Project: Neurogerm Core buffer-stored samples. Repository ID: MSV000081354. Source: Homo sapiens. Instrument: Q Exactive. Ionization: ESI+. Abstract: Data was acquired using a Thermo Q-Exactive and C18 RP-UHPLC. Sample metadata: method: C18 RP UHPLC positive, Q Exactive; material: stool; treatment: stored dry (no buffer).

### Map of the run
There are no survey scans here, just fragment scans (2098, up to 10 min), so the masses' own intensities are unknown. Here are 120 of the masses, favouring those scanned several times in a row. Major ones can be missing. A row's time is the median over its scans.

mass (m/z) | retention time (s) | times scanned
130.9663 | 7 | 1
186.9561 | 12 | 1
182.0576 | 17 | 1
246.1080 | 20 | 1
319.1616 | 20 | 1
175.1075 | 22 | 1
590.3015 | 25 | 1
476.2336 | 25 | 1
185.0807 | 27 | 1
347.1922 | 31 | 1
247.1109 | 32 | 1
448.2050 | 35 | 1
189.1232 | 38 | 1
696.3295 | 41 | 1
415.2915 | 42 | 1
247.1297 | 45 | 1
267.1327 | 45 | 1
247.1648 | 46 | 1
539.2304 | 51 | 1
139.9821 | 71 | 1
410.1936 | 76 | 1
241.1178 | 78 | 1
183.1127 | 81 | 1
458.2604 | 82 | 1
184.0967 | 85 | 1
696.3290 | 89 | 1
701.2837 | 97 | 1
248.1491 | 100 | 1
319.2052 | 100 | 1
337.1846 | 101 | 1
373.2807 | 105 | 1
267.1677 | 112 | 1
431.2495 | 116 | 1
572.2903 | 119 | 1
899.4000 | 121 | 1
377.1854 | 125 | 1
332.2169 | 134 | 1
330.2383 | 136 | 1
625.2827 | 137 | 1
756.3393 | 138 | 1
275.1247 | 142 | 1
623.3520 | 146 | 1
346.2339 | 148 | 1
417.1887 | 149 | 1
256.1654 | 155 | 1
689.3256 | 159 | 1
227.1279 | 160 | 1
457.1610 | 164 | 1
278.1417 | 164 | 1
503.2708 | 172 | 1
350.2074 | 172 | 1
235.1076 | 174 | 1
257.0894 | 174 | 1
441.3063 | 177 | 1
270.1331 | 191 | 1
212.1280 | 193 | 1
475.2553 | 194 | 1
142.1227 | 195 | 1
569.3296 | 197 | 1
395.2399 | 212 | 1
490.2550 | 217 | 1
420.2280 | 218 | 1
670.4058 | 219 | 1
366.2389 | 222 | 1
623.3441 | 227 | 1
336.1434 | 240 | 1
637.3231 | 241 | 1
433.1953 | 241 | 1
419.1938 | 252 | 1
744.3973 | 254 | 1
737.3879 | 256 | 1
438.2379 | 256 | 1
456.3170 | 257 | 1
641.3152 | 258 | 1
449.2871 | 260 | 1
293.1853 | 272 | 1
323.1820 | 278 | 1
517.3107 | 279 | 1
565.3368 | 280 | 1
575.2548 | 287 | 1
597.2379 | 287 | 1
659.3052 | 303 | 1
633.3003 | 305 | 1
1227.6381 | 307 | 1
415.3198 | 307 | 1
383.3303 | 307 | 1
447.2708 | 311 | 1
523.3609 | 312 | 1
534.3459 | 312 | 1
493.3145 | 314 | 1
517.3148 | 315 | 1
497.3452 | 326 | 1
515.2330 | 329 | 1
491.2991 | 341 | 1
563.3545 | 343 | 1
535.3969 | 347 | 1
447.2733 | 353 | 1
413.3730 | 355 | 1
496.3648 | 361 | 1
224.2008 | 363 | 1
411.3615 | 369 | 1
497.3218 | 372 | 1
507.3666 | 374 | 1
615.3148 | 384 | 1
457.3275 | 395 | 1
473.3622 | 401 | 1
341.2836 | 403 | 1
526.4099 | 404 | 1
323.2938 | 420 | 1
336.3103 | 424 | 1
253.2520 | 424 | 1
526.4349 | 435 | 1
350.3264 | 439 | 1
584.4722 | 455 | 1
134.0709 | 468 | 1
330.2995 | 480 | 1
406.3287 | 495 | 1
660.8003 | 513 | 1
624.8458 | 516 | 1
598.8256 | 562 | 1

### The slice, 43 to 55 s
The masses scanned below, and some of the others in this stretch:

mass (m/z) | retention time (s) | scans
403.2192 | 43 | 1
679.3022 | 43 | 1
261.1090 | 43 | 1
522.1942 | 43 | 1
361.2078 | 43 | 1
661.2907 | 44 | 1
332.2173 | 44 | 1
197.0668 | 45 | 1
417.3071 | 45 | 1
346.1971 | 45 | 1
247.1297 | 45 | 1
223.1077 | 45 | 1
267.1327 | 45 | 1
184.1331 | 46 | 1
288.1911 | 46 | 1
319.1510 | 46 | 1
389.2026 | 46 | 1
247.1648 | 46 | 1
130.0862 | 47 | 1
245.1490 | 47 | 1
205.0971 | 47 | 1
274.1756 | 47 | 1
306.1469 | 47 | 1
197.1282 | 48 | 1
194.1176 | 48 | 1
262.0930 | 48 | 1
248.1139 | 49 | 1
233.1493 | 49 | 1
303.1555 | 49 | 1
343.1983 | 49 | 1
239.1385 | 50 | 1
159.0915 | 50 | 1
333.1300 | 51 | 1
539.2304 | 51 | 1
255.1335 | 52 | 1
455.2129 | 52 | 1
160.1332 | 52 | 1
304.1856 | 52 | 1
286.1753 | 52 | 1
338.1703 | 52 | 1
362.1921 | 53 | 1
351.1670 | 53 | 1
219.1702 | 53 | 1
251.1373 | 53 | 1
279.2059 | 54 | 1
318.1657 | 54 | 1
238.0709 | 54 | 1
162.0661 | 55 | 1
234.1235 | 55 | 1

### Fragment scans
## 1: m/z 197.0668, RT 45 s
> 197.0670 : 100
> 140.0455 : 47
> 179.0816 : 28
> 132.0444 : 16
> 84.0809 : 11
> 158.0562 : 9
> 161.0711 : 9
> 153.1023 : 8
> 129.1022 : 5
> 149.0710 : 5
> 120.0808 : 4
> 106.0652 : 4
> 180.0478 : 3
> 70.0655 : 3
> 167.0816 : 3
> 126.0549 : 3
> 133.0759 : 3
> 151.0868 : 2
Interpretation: C7H9N4O3+; most likely C7H8N4O3 as [M+H]+. No structure assigned.

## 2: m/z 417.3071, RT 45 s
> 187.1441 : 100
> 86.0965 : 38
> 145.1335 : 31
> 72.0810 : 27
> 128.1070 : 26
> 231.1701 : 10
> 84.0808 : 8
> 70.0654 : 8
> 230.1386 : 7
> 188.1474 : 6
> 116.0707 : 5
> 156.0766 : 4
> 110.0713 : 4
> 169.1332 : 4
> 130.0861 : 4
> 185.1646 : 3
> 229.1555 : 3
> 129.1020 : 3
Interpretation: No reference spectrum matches. Tentative formulas, best first: C20H41N4O5+, score 0.30. Small ions: 116.0707 C5H10NO2+, 86.0965 C5H12N+, 84.0808 C5H10N+, 72.0810 C4H10N+, 70.0654 C4H8N+. Commonly read as 86.0965 (leucine or isoleucine immonium), though other structures fit.

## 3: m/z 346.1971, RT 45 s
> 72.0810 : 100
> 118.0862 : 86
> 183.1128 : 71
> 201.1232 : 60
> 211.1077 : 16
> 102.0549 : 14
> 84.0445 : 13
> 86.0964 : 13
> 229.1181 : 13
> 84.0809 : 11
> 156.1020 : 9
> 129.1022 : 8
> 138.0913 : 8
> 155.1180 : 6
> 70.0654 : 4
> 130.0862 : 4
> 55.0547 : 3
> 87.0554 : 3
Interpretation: Tentatively Glu-Val-Val, CC(C)C(NC(=O)C(NC(=O)C(N)CCC(=O)O)C(C)C)C(=O)O or a related isomer (C15H27N3O6, [M+H]+). Estimated probability 0.60. Likely class: Polypeptides.
Peak formulas, by exact mass: 72.0810 C4H10N+; 84.0445 C4H6NO+; 84.0809 C5H10N+; 86.0964 C5H12N+; 102.0549 C4H8NO2+; 118.0862 C5H12NO2+; 129.1022 C6H13N2O+; 138.0913 C8H12NO+; 155.1180 C8H15N2O+; 156.1020 C8H14NO2+; 183.1128 C9H15N2O2+; 201.1232 C9H17N2O3+; 211.1077 C10H15N2O3+; 229.1181 C10H17N2O4+

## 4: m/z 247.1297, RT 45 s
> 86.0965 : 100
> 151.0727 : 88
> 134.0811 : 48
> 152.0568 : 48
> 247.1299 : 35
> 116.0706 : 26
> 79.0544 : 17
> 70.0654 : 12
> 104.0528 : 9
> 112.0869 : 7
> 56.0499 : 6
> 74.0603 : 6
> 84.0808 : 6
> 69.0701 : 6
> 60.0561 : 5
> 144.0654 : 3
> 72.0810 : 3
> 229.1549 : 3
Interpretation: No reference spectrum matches. Formula: undetermined. Small ions: 134.0811 C5H12NO3+, 116.0706 C5H10NO2+, 86.0965 C5H12N+, 84.0808 C5H10N+, 79.0544 C6H7+, 74.0603 C3H8NO+, 70.0654 C4H8N+, 69.0701 C5H9+, 56.0499 C3H6N+. Commonly read as 86.0965 (leucine or isoleucine immonium), though other structures fit.

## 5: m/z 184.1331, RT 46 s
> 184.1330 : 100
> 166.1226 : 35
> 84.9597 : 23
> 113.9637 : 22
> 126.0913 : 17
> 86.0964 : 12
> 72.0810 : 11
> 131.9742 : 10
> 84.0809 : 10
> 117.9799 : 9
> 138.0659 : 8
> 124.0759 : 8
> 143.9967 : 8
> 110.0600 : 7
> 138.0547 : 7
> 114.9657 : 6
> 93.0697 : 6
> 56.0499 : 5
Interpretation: The ion is C10H18NO2+. Estimated probability 0.99.
Peak formulas, by exact mass: 56.0499 C3H6N+; 72.0810 C4H10N+; 84.0809 C5H10N+; 86.0964 C5H12N+ (loss of C5H6O2); 93.0697 C7H9+ (loss of C3H9NO2); 110.0600 C6H8NO+ (loss of C4H10O); 124.0759 C7H10NO+ (loss of C3H8O); 126.0913 C7H12NO+ (loss of C3H6O); 166.1226 C10H16NO+ (loss of H2O); 184.1330 C10H18NO2+ precursor

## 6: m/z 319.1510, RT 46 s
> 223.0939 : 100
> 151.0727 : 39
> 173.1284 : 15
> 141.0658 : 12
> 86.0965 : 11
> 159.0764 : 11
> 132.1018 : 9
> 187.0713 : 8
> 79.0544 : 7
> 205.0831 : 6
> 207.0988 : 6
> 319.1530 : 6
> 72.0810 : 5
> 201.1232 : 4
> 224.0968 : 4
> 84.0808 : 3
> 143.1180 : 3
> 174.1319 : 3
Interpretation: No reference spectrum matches. Tentative formulas, best first: C14H19N6O3+, score 0.26. Small ions: 159.0764 C6H11N2O3+, 141.0658 C6H9N2O2+, 86.0965 C5H12N+, 79.0544 C6H7+, 72.0810 C4H10N+.

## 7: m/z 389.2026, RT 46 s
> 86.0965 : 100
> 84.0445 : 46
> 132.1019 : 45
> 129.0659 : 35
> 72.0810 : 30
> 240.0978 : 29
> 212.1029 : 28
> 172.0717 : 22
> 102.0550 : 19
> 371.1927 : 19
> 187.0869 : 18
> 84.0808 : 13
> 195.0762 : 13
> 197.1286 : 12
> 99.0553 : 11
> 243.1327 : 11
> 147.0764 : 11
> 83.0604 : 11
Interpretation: C16H29N4O7+; most likely C16H28N4O7 as [M+H]+. No structure assigned. Estimated probability 0.96. Likely class: Carboxylic acids and derivatives.
Ranked candidates for C16H28N4O7 [M+H]+: Gln-Glu-Leu, CC(C)CC(NC(=O)C(CCC(=O)O)NC(=O)C(N)CCC(N)=O)C(=O)O: 34%; Gln-Glu-Ile, CCC(C)C(NC(=O)C(CCC(=O)O)NC(=O)C(N)CCC(N)=O)C(=O)O: 9%; Glu-Gln-Leu, CC(C)CC(NC(=O)C(CCC(N)=O)NC(=O)C(N)CCC(=O)O)C(=O)O: 8%; none of these: 49%
Peak formulas, by exact mass: 72.0810 C4H10N+; 83.0604 C4H7N2+; 84.0445 C4H6NO+; 84.0808 C5H10N+; 86.0965 C5H12N+; 99.0553 C4H7N2O+; 102.0550 C4H8NO2+; 129.0659 C5H9N2O2+; 132.1019 C6H14NO2+; 147.0764 C5H11N2O3+; 172.0717 C6H10N3O3+; 187.0869 C11H11N2O+; 195.0762 C9H11N2O3+; 197.1286 C10H17N2O2+; 212.1029 C9H14N3O3+; 240.0978 C10H14N3O4+; 243.1327 C11H19N2O4+; 371.1927 C16H27N4O6+ (loss of H2O)

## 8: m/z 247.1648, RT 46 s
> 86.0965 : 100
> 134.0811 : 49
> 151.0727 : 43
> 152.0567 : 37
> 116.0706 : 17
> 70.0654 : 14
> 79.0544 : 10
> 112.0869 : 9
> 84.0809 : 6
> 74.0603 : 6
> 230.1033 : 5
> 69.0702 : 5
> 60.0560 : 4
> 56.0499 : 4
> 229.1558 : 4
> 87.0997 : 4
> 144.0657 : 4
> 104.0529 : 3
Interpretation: C11H23N2O4+; most likely C11H22N2O4 as [M+H]+. No structure assigned. Estimated probability 0.95. Likely class: Carboxylic acids and derivatives.
Peak formulas, by exact mass: 69.0702 C5H9+; 70.0654 C4H8N+; 74.0603 C3H8NO+; 79.0544 C6H7+; 84.0809 C5H10N+; 86.0965 C5H12N+; 116.0706 C5H10NO2+; 134.0811 C5H12NO3+

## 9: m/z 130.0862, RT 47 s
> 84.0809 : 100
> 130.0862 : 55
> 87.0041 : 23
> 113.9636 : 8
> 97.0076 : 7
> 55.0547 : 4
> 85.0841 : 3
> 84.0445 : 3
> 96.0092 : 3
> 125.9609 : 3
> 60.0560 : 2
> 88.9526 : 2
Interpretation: The ion is C6H12NO2+. Estimated probability 1.00. Likely class: Carboxylic acids and derivatives. May be an in-source fragment.
Peak formulas, by exact mass: 84.0809 C5H10N+ (loss of CH2O2); 130.0862 C6H12NO2+ precursor

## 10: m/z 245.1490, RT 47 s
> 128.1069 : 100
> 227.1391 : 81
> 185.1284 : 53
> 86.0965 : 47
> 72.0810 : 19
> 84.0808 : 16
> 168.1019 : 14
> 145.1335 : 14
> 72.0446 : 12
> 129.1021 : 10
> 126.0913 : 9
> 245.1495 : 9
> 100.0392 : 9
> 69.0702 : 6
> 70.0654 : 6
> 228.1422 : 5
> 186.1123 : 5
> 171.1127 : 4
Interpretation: C11H21N2O4+; most likely C11H20N2O4 as [M+H]+. No structure assigned. Estimated probability 0.98. Likely class: Fatty Acyls.
Ranked candidates for C11H20N2O4 [M+H]+: CC(=O)NCCCCCNC(=O)CCC(=O)O (in silico): 22%; none of these: 78%
Peak formulas, by exact mass: 69.0702 C5H9+; 70.0654 C4H8N+; 72.0446 C3H6NO+; 72.0810 C4H10N+; 84.0808 C5H10N+; 86.0965 C5H12N+; 100.0392 C4H6NO2+; 126.0913 C7H12NO+; 128.1069 C7H14NO+; 129.1021 C6H13N2O+; 145.1335 C7H17N2O+; 168.1019 C9H14NO2+ (loss of C2H7NO2); 185.1284 C9H17N2O2+ (loss of C2H4O2); 186.1123 C9H16NO3+ (loss of C2H5NO); 227.1391 C11H19N2O3+ (loss of H2O); 245.1495 C11H21N2O4+ precursor

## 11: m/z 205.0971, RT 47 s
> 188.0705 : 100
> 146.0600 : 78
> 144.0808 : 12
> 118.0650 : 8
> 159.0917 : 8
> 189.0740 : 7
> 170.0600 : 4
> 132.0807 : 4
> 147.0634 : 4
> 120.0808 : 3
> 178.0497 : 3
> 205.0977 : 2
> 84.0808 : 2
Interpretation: Putatively Tryptophan (C11H12N2O2, [M+H]+): NC(Cc1c[nH]c2ccccc12)C(=O)O Ambiguous: O=C(O)CNCc1c[nH]c2ccccc12 fits too. Belongs to Organoheterocyclic compounds / Indoles and derivatives.
Peak formulas, by exact mass: 118.0650 C8H8N+ (loss of C3H5NO2); 132.0807 C9H10N+ (loss of C2H3NO2); 144.0808 C10H10N+ (loss of CH3NO2); 146.0600 C9H8NO+ (loss of C2H5NO); 159.0917 C10H11N2+ (loss of CH2O2); 170.0600 C11H8NO+ (loss of H2O + NH3); 188.0705 C11H10NO2+ (loss of NH3); 205.0977 C11H13N2O2+ precursor

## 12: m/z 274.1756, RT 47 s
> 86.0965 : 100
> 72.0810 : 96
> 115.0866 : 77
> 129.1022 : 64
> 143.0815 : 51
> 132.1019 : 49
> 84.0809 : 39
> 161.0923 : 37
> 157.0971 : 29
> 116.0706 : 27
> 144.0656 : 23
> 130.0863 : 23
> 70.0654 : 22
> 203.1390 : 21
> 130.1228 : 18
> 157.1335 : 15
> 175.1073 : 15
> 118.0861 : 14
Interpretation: C12H24N3O4+; most likely C12H23N3O4 as [M+H]+. No structure assigned. Estimated probability 0.97.
Peak formulas, by exact mass: 70.0654 C4H8N+; 72.0810 C4H10N+; 84.0809 C5H10N+; 86.0965 C5H12N+; 115.0866 C5H11N2O+; 116.0706 C5H10NO2+; 118.0861 C5H12NO2+; 129.1022 C6H13N2O+; 130.0863 C6H12NO2+; 130.1228 C7H16NO+; 132.1019 C6H14NO2+; 143.0815 C6H11N2O2+; 144.0656 C6H10NO3+; 157.0971 C7H13N2O2+; 157.1335 C8H17N2O+; 161.0923 C6H13N2O3+; 175.1073 C7H15N2O3+ (loss of C5H9NO); 203.1390 C9H19N2O3+ (loss of C3H5NO)

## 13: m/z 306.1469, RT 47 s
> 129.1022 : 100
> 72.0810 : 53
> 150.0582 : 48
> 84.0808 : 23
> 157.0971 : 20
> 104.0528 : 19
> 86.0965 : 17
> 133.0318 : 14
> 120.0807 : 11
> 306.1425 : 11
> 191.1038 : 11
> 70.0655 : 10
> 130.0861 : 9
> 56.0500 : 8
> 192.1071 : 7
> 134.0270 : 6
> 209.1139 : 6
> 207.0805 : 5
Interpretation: C12H24N3O4S+; most likely C12H23N3O4S as [M+H]+. No structure assigned. Estimated probability 0.96. Likely class: Carboxylic acids and derivatives.
Ranked candidates for C12H23N3O4S [M+H]+: Val-Gly-Met, CSCCC(NC(=O)CNC(=O)C(N)C(C)C)C(=O)O: 23%; Gly-Val-Met, CSCCC(NC(=O)C(NC(=O)CN)C(C)C)C(=O)O: 10%; none of these: 67%
Peak formulas, by exact mass: 56.0500 C3H6N+; 70.0655 C4H8N+; 72.0810 C4H10N+; 84.0808 C5H10N+; 86.0965 C5H12N+; 104.0528 C4H10NS+; 120.0807 C8H10N+; 129.1022 C6H13N2O+; 130.0861 C6H12NO2+; 133.0318 C5H9O2S+; 134.0270 C4H8NO2S+; 150.0582 C5H12NO2S+; 157.0971 C7H13N2O2+; 207.0805 C7H15N2O3S+ (loss of C5H9NO)

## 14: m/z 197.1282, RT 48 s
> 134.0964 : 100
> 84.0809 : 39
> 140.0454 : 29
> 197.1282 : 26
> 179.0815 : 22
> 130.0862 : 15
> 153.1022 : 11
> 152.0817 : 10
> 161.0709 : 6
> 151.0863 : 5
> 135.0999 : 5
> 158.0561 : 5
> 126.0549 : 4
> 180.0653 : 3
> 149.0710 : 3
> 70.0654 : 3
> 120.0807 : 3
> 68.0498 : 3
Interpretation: [M+H]+ of C10H16N2O2; best candidate, uncertain: alpha-Amino-1H-pyrrole-1-hexanoic acid, NC(CCCCn1cccc1)C(=O)O. Estimated probability 0.63. Likely class: Carboxylic acids and derivatives.
Ranked candidates for C10H16N2O2 [M+H]+: alpha-Amino-1H-pyrrole-1-hexanoic acid, NC(CCCCn1cccc1)C(=O)O: 63%; none of these: 37%
Peak formulas, by exact mass: 84.0809 C5H10N+; 130.0862 C6H12NO2+ (loss of C4H5N); 134.0964 C9H12N+ (loss of CH5NO2); 151.0863 C8H11N2O+ (loss of C2H6O); 153.1022 C8H13N2O+ (loss of C2H4O); 197.1282 C10H17N2O2+ precursor

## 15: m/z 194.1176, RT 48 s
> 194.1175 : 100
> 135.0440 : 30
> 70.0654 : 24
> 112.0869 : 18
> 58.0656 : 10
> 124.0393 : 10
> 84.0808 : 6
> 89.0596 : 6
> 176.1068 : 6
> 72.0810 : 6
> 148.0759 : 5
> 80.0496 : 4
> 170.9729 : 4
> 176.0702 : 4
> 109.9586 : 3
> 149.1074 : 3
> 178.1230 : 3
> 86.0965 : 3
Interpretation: The ion is C11H16NO2+. Estimated probability 0.98.
Peak formulas, by exact mass: 58.0656 C3H8N+; 70.0654 C4H8N+; 72.0810 C4H10N+; 80.0496 C5H6N+; 84.0808 C5H10N+; 86.0965 C5H12N+; 124.0393 C6H6NO2+ (loss of C5H10); 135.0440 C8H7O2+ (loss of C3H9N); 148.0759 C9H10NO+ (loss of C2H6O); 176.1068 C11H14NO+ (loss of H2O); 194.1175 C11H16NO2+ precursor

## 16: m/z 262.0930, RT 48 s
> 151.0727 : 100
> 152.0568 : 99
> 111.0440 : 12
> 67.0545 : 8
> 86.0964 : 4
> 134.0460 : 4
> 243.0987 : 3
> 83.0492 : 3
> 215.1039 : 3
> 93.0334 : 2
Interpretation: C11H12N5O3+; most likely C11H11N5O3 as [M+H]+. No structure assigned. Estimated probability 0.71.
Peak formulas, by exact mass: 67.0545 C5H7+; 111.0440 C6H7O2+; 152.0568 C5H6N5O+

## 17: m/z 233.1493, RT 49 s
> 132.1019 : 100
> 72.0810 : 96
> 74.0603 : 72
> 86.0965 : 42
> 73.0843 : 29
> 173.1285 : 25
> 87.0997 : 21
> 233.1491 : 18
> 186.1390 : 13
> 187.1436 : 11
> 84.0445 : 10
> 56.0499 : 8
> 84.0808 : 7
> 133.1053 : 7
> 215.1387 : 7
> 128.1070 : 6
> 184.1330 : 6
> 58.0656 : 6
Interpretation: C10H21N2O4+; most likely C10H20N2O4 as [M+H]+. No structure assigned. Estimated probability 0.98. Likely class: Carboxylic acids and derivatives.
Ranked candidates for C10H20N2O4 [M+H]+: COC(=O)C(NC(=O)C(N)C(C)O)C(C)C (in silico): 23%; none of these: 77%
Peak formulas, by exact mass: 56.0499 C3H6N+; 58.0656 C3H8N+; 72.0810 C4H10N+; 74.0603 C3H8NO+; 84.0445 C4H6NO+; 84.0808 C5H10N+; 86.0965 C5H12N+; 128.1070 C7H14NO+; 132.1019 C6H14NO2+; 173.1285 C8H17N2O2+ (loss of C2H4O2); 187.1436 C9H19N2O2+ (loss of CH2O2); 215.1387 C10H19N2O3+ (loss of H2O); 233.1491 C10H21N2O4+ precursor

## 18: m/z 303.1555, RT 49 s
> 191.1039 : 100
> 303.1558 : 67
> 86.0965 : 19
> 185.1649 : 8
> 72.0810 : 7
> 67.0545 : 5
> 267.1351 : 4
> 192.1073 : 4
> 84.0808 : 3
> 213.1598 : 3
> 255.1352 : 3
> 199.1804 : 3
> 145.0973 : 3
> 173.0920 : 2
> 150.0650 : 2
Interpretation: [M+H]+ of C14H18N6O2; best candidate, uncertain: Nc1nc(NC2CC2)c2ncn(C=C3CC3(CO)CO)c2n1. Estimated probability 0.54.
Ranked candidates for C14H18N6O2 [M+H]+: Nc1nc(NC2CC2)c2ncn(C=C3CC3(CO)CO)c2n1: 54%; Nc1nc(NC2CC2)c2ncn(C3C=CC(CO)C3O)c2n1: 5%; none of these: 41%
Peak formulas, by exact mass: 67.0545 C5H7+; 72.0810 C4H10N+; 86.0965 C5H12N+; 191.1039 C8H11N6+; 267.1351 C14H15N6+ (loss of 2 H2O); 303.1558 C14H19N6O2+ precursor

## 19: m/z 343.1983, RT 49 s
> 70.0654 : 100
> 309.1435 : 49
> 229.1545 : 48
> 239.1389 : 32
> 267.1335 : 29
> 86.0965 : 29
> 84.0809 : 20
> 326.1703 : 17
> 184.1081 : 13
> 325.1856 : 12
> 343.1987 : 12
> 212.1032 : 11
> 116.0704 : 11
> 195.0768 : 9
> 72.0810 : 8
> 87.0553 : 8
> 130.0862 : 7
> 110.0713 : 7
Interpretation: Tentatively Asn-Pro-Ile, CCC(C)C(NC(=O)C1CCCN1C(=O)C(N)CC(N)=O)C(=O)O or a related isomer (C15H26N4O5, [M+H]+). Estimated probability 0.52.
Ranked candidates for C15H26N4O5 [M+H]+: Asn-Pro-Ile, CCC(C)C(NC(=O)C1CCCN1C(=O)C(N)CC(N)=O)C(=O)O: 14%; Asn-Pro-Leu, CC(C)CC(NC(=O)C1CCCN1C(=O)C(N)CC(N)=O)C(=O)O: 8%; none of these: 78%
Peak formulas, by exact mass: 70.0654 C4H8N+; 72.0810 C4H10N+; 84.0809 C5H10N+; 86.0965 C5H12N+; 87.0553 C3H7N2O+; 110.0713 C5H8N3+; 116.0704 C5H10NO2+; 130.0862 C6H12NO2+; 184.1081 C8H14N3O2+; 195.0768 C9H11N2O3+; 212.1032 C9H14N3O3+; 229.1545 C11H21N2O3+; 239.1389 C12H19N2O3+; 267.1335 C13H19N2O4+ (loss of C2H8N2O); 325.1856 C15H25N4O4+ (loss of H2O); 326.1703 C15H24N3O5+ (loss of NH3); 343.1987 C15H27N4O5+ precursor

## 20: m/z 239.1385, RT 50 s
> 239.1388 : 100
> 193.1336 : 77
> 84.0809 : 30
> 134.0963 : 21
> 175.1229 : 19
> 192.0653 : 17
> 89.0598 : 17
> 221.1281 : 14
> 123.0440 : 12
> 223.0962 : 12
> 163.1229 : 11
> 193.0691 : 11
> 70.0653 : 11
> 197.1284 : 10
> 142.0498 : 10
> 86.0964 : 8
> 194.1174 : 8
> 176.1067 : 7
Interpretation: The ion is C12H19N2O3+. A better scan would help confirm this. Estimated probability 0.96.
Peak formulas, by exact mass: 70.0653 C4H8N+; 84.0809 C5H10N+; 86.0964 C5H12N+; 123.0440 C7H7O2+; 134.0963 C9H12N+; 142.0498 C6H8NO3+ (loss of C6H11N); 163.1229 C10H15N2+ (loss of C2H4O3); 175.1229 C11H15N2+ (loss of CH2O2 + H2O); 176.1067 C11H14NO+ (loss of CH5NO2); 193.1336 C11H17N2O+ (loss of CH2O2); 194.1174 C11H16NO2+ (loss of CH3NO); 197.1284 C10H17N2O2+ (loss of C2H2O); 221.1281 C12H17N2O2+ (loss of H2O); 239.1388 C12H19N2O3+ precursor

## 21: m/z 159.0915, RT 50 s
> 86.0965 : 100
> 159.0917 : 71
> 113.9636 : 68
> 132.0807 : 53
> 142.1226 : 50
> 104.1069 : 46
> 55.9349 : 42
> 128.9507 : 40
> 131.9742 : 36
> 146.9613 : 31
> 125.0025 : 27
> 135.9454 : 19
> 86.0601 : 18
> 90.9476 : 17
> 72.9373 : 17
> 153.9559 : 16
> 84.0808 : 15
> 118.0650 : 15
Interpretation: Ion formula probably C10H11N2+. Much of the strong signal is not assigned to this ion.

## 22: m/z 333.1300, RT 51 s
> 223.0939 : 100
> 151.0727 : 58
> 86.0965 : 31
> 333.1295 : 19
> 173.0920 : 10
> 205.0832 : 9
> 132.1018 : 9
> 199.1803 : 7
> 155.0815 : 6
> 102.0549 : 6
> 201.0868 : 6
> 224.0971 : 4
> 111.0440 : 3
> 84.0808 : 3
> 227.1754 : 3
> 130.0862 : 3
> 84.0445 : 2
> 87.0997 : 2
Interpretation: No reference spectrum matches. Tentative formulas, best first: C14H17N6O4+, score 0.19. Small ions: 173.0920 C7H13N2O3+, 102.0549 C4H8NO2+, 86.0965 C5H12N+. Commonly read as 86.0965 (leucine or isoleucine immonium), though other structures fit.

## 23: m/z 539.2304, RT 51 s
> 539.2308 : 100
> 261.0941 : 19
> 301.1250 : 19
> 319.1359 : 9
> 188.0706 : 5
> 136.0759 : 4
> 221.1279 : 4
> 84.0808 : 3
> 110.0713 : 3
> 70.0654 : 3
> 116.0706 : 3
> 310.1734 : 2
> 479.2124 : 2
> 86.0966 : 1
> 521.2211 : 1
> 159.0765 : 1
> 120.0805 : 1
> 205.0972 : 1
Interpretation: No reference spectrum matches. Formula: undetermined. Small ions: 159.0765 C6H11N2O3+, 136.0759 C8H10NO+, 120.0805 C8H10N+, 116.0706 C5H10NO2+, 86.0966 C5H12N+, 84.0808 C5H10N+, 70.0654 C4H8N+. Commonly read as 136.0759 (tyrosine immonium), 84.0808 (lysine or pipecolate immonium), 70.0654 (proline immonium), though other structures fit.

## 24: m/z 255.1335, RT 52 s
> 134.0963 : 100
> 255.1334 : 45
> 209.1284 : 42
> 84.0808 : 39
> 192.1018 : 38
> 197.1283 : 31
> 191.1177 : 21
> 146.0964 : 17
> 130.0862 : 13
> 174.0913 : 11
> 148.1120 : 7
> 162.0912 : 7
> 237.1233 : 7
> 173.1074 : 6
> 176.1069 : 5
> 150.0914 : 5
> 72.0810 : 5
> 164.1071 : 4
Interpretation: C12H19N2O4+; most likely C12H18N2O4 as [M+H]+. No structure assigned. Estimated probability 0.98.
Ranked candidates for C12H18N2O4 [M+H]+: pyrraline, NC(CCCCn1c(C=O)ccc1CO)C(=O)O: 9%; NC(CCCCn1cccc1C(=O)CO)C(=O)O (in silico): 5%; none of these: 86%
Peak formulas, by exact mass: 72.0810 C4H10N+; 84.0808 C5H10N+; 130.0862 C6H12NO2+; 134.0963 C9H12N+; 146.0964 C10H12N+; 148.1120 C10H14N+; 150.0914 C9H12NO+; 162.0912 C10H12NO+ (loss of C2H7NO3); 164.1071 C10H14NO+ (loss of C2H5NO3); 173.1074 C11H13N2+; 174.0913 C11H12NO+; 176.1069 C11H14NO+ (loss of CH5NO3); 191.1177 C11H15N2O+ (loss of CH2O2 + H2O); 192.1018 C11H14NO2+ (loss of CH5NO2); 197.1283 C10H17N2O2+ (loss of C2H2O2); 209.1284 C11H17N2O2+ (loss of CH2O2); 237.1233 C12H17N2O3+ (loss of H2O); 255.1334 C12H19N2O4+ precursor

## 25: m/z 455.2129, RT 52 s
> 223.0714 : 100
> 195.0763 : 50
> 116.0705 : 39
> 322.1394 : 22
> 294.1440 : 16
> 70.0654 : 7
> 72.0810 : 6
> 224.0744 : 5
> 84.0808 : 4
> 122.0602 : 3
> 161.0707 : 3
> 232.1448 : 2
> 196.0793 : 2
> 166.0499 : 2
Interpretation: Ion formula probably C20H31N4O8+. The call may need more than this one scan. Estimated probability 0.63.
Peak formulas, by exact mass: 70.0654 C4H8N+; 72.0810 C4H10N+; 84.0808 C5H10N+; 116.0705 C5H10NO2+; 195.0763 C9H11N2O3+; 223.0714 C10H11N2O4+; 294.1440 C14H20N3O4+; 322.1394 C15H20N3O5+

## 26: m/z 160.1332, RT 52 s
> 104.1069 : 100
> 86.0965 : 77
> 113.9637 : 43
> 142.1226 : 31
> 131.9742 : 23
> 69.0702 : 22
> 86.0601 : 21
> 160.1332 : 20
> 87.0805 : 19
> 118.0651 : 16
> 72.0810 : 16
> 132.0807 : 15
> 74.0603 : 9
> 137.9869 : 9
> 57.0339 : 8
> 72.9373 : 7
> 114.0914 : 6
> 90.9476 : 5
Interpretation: The ion is C8H18NO2+. Estimated probability 1.00.
Peak formulas, by exact mass: 57.0339 C3H5O+; 69.0702 C5H9+ (loss of C3H9NO2); 72.0810 C4H10N+ (loss of C4H8O2); 74.0603 C3H8NO+ (loss of C5H10O); 86.0601 C4H8NO+ (loss of C4H10O); 86.0965 C5H12N+ (loss of C3H6O2); 87.0805 C5H11O+ (loss of C3H7NO); 104.1069 C5H14NO+ (loss of C3H4O); 114.0914 C6H12NO+ (loss of C2H6O); 142.1226 C8H16NO+ (loss of H2O); 160.1332 C8H18NO2+ precursor

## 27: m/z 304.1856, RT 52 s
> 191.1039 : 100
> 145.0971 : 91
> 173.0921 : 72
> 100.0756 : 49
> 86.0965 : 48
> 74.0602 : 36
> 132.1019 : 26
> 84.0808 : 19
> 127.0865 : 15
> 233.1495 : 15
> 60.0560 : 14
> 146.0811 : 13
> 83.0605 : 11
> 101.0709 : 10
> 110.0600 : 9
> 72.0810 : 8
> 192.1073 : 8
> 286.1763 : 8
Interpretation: C13H26N3O5+; most likely C13H25N3O5 as [M+H]+. No structure assigned. Estimated probability 0.96. Likely class: Polypeptides.
Ranked candidates for C13H25N3O5 [M+H]+: Ala-Thr-Leu, CC(C)CC(NC(=O)C(NC(=O)C(C)N)C(C)O)C(=O)O: 10%; Thr-Ala-Leu, CC(C)CC(NC(=O)C(C)NC(=O)C(N)C(C)O)C(=O)O: 6%; Ala-Thr-Ile, CCC(C)C(NC(=O)C(NC(=O)C(C)N)C(C)O)C(=O)O: 4%; none of these: 80%
Peak formulas, by exact mass: 72.0810 C4H10N+; 74.0602 C3H8NO+; 83.0605 C4H7N2+; 84.0808 C5H10N+; 86.0965 C5H12N+; 100.0756 C5H10NO+; 101.0709 C4H9N2O+; 110.0600 C6H8NO+; 127.0865 C6H11N2O+; 132.1019 C6H14NO2+; 145.0971 C6H13N2O2+; 146.0811 C6H12NO3+; 173.0921 C7H13N2O3+; 233.1495 C10H21N2O4+ (loss of C3H5NO); 286.1763 C13H24N3O4+ (loss of H2O)

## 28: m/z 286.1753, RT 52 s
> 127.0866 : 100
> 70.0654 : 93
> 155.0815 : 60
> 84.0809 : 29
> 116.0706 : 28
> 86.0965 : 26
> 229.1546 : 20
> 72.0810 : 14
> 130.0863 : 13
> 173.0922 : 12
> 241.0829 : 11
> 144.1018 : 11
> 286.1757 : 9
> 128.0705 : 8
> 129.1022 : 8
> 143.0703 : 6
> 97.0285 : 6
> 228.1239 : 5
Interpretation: Comes out with scan 27, and together they fit one molecule, C13H25N3O5, as [M+H]+ there and [M+H-H2O]+ here. That would make the ion C13H24N3O4+.
Ranked candidates for C13H23N3O4 [M+H]+: Gly-Pro-Ile, CCC(C)C(NC(=O)C1CCCN1C(=O)CN)C(=O)O: 15%; Gly-Pro-Leu, CC(C)CC(NC(=O)C1CCCN1C(=O)CN)C(=O)O: 10%; none of these: 75%
Peak formulas, by exact mass: 70.0654 C4H8N+; 72.0810 C4H10N+; 84.0809 C5H10N+; 86.0965 C5H12N+; 97.0285 C5H5O2+; 116.0706 C5H10NO2+; 127.0866 C6H11N2O+; 128.0705 C6H10NO2+; 129.1022 C6H13N2O+; 130.0863 C6H12NO2+; 143.0703 C7H11O3+; 144.1018 C7H14NO2+; 155.0815 C7H11N2O2+; 173.0922 C7H13N2O3+; 228.1239 C11H18NO4+ (loss of C2H6N2); 229.1546 C11H21N2O3+ (loss of C2H3NO); 286.1757 C13H24N3O4+ precursor

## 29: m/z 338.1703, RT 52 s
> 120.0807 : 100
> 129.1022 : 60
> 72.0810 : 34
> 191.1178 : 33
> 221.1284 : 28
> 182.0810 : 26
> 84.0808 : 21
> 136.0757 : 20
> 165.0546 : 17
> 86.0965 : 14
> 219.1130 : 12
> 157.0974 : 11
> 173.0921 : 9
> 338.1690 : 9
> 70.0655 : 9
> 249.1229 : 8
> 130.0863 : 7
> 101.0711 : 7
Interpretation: Tentatively Thr-Ala-Phe, CC(NC(=O)C(N)C(C)O)C(=O)NC(Cc1ccccc1)C(=O)O or a related isomer (C16H23N3O5, [M+H]+). Estimated probability 0.51.
Peak formulas, by exact mass: 70.0655 C4H8N+; 72.0810 C4H10N+; 84.0808 C5H10N+; 86.0965 C5H12N+; 101.0711 C4H9N2O+; 120.0807 C8H10N+; 129.1022 C6H13N2O+; 130.0863 C6H12NO2+; 136.0757 C8H10NO+; 157.0974 C7H13N2O2+; 165.0546 C9H9O3+; 173.0921 C7H13N2O3+; 182.0810 C9H12NO3+; 191.1178 C11H15N2O+; 219.1130 C12H15N2O2+; 221.1284 C12H17N2O2+; 249.1229 C13H17N2O3+ (loss of C3H7NO2); 338.1690 C16H24N3O5+ precursor

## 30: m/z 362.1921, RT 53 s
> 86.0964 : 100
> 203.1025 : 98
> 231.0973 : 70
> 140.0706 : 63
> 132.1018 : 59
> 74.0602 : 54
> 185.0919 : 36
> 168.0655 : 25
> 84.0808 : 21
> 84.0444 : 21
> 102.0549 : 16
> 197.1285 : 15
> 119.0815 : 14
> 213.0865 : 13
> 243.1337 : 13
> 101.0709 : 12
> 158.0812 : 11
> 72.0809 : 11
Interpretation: C15H28N3O7+; most likely C15H27N3O7 as [M+H]+. No structure assigned. Estimated probability 0.98. Likely class: Polypeptides.
Ranked candidates for C15H27N3O7 [M+H]+: Thr-Glu-Leu, CC(C)CC(NC(=O)C(CCC(=O)O)NC(=O)C(N)C(C)O)C(=O)O: 25%; Thr-Glu-Ile, CCC(C)C(NC(=O)C(CCC(=O)O)NC(=O)C(N)C(C)O)C(=O)O: 9%; none of these: 66%
Peak formulas, by exact mass: 72.0809 C4H10N+; 74.0602 C3H8NO+; 84.0444 C4H6NO+; 84.0808 C5H10N+; 86.0964 C5H12N+; 101.0709 C4H9N2O+; 102.0549 C4H8NO2+; 119.0815 C4H11N2O2+; 132.1018 C6H14NO2+; 140.0706 C7H10NO2+; 158.0812 C7H12NO3+; 168.0655 C8H10NO3+; 185.0919 C8H13N2O3+; 197.1285 C10H17N2O2+; 203.1025 C8H15N2O4+; 213.0865 C9H13N2O4+; 231.0973 C9H15N2O5+; 243.1337 C11H19N2O4+

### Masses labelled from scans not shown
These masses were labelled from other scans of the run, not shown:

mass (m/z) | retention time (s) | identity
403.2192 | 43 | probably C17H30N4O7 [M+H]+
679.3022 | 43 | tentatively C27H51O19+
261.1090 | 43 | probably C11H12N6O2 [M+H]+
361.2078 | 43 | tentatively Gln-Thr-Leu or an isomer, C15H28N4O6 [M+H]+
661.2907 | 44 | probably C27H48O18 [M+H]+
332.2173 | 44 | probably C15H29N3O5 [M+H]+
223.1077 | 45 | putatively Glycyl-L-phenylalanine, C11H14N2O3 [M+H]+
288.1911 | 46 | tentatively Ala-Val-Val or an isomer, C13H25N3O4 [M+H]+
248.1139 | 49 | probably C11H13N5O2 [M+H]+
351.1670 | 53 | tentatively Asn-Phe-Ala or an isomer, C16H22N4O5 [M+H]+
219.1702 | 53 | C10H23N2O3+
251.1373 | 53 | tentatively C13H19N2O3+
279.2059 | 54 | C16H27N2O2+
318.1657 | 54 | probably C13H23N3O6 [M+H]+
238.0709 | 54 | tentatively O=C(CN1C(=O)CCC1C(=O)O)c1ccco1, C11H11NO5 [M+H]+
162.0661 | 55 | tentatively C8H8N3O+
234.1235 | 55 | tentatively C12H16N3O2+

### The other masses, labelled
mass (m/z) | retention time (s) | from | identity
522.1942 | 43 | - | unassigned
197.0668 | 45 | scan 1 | probably C7H8N4O3 [M+H]+
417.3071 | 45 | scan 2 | unassigned
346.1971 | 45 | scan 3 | tentatively Glu-Val-Val or an isomer, C15H27N3O6 [M+H]+
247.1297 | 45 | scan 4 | unassigned
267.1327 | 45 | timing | probably [M+Na]+ of the molecule that gives 245.1490 (C11H20N2O4)
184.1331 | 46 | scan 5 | C10H18NO2+
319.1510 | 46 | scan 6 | unassigned
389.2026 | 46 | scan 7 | probably C16H28N4O7 [M+H]+
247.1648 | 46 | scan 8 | probably C11H22N2O4 [M+H]+
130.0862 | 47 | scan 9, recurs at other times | C6H12NO2+ (perhaps background, or a peak's tail)
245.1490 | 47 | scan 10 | probably C11H20N2O4 [M+H]+
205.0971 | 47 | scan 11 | putatively Tryptophan or an isomer, C11H12N2O2 [M+H]+
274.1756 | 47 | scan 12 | probably C12H23N3O4 [M+H]+
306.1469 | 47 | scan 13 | probably C12H23N3O4S [M+H]+
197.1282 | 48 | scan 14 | tentatively alpha-Amino-1H-pyrrole-1-hexanoic acid, C10H16N2O2 [M+H]+
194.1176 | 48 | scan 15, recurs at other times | C11H16NO2+ (perhaps background, or a peak's tail)
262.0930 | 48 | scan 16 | probably C11H11N5O3 [M+H]+
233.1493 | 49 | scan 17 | probably C10H20N2O4 [M+H]+
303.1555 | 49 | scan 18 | tentatively Nc1nc(NC2CC2)c2ncn(C=C3CC3(CO)CO)c2n1, C14H18N6O2 [M+H]+
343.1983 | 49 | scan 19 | tentatively Asn-Pro-Ile or an isomer, C15H26N4O5 [M+H]+
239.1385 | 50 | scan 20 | probably C12H19N2O3+
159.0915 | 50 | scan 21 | tentatively C10H11N2+ (the spectrum may be mixed)
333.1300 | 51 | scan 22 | unassigned
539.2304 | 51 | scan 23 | unassigned
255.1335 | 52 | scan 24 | probably C12H18N2O4 [M+H]+
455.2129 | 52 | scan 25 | tentatively C20H31N4O8+
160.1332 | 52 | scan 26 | C8H18NO2+
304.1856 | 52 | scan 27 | probably C13H25N3O5 [M+H]+
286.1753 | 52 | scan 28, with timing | probably [M+H-H2O]+ of the molecule that gives 304.1856 (C13H25N3O5)
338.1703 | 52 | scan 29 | tentatively Thr-Ala-Phe or an isomer, C16H23N3O5 [M+H]+
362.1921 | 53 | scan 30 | probably C15H27N3O7 [M+H]+

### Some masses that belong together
- At 47 s, 2 masses probably come from one molecule, C11H20N2O4: 245.1490 [M+H]+ and 267.1327 [M+Na]+.
- At 52 s, 2 masses probably come from one molecule, C13H25N3O5: 304.1856 [M+H]+ and 286.1753 [M+H-H2O]+.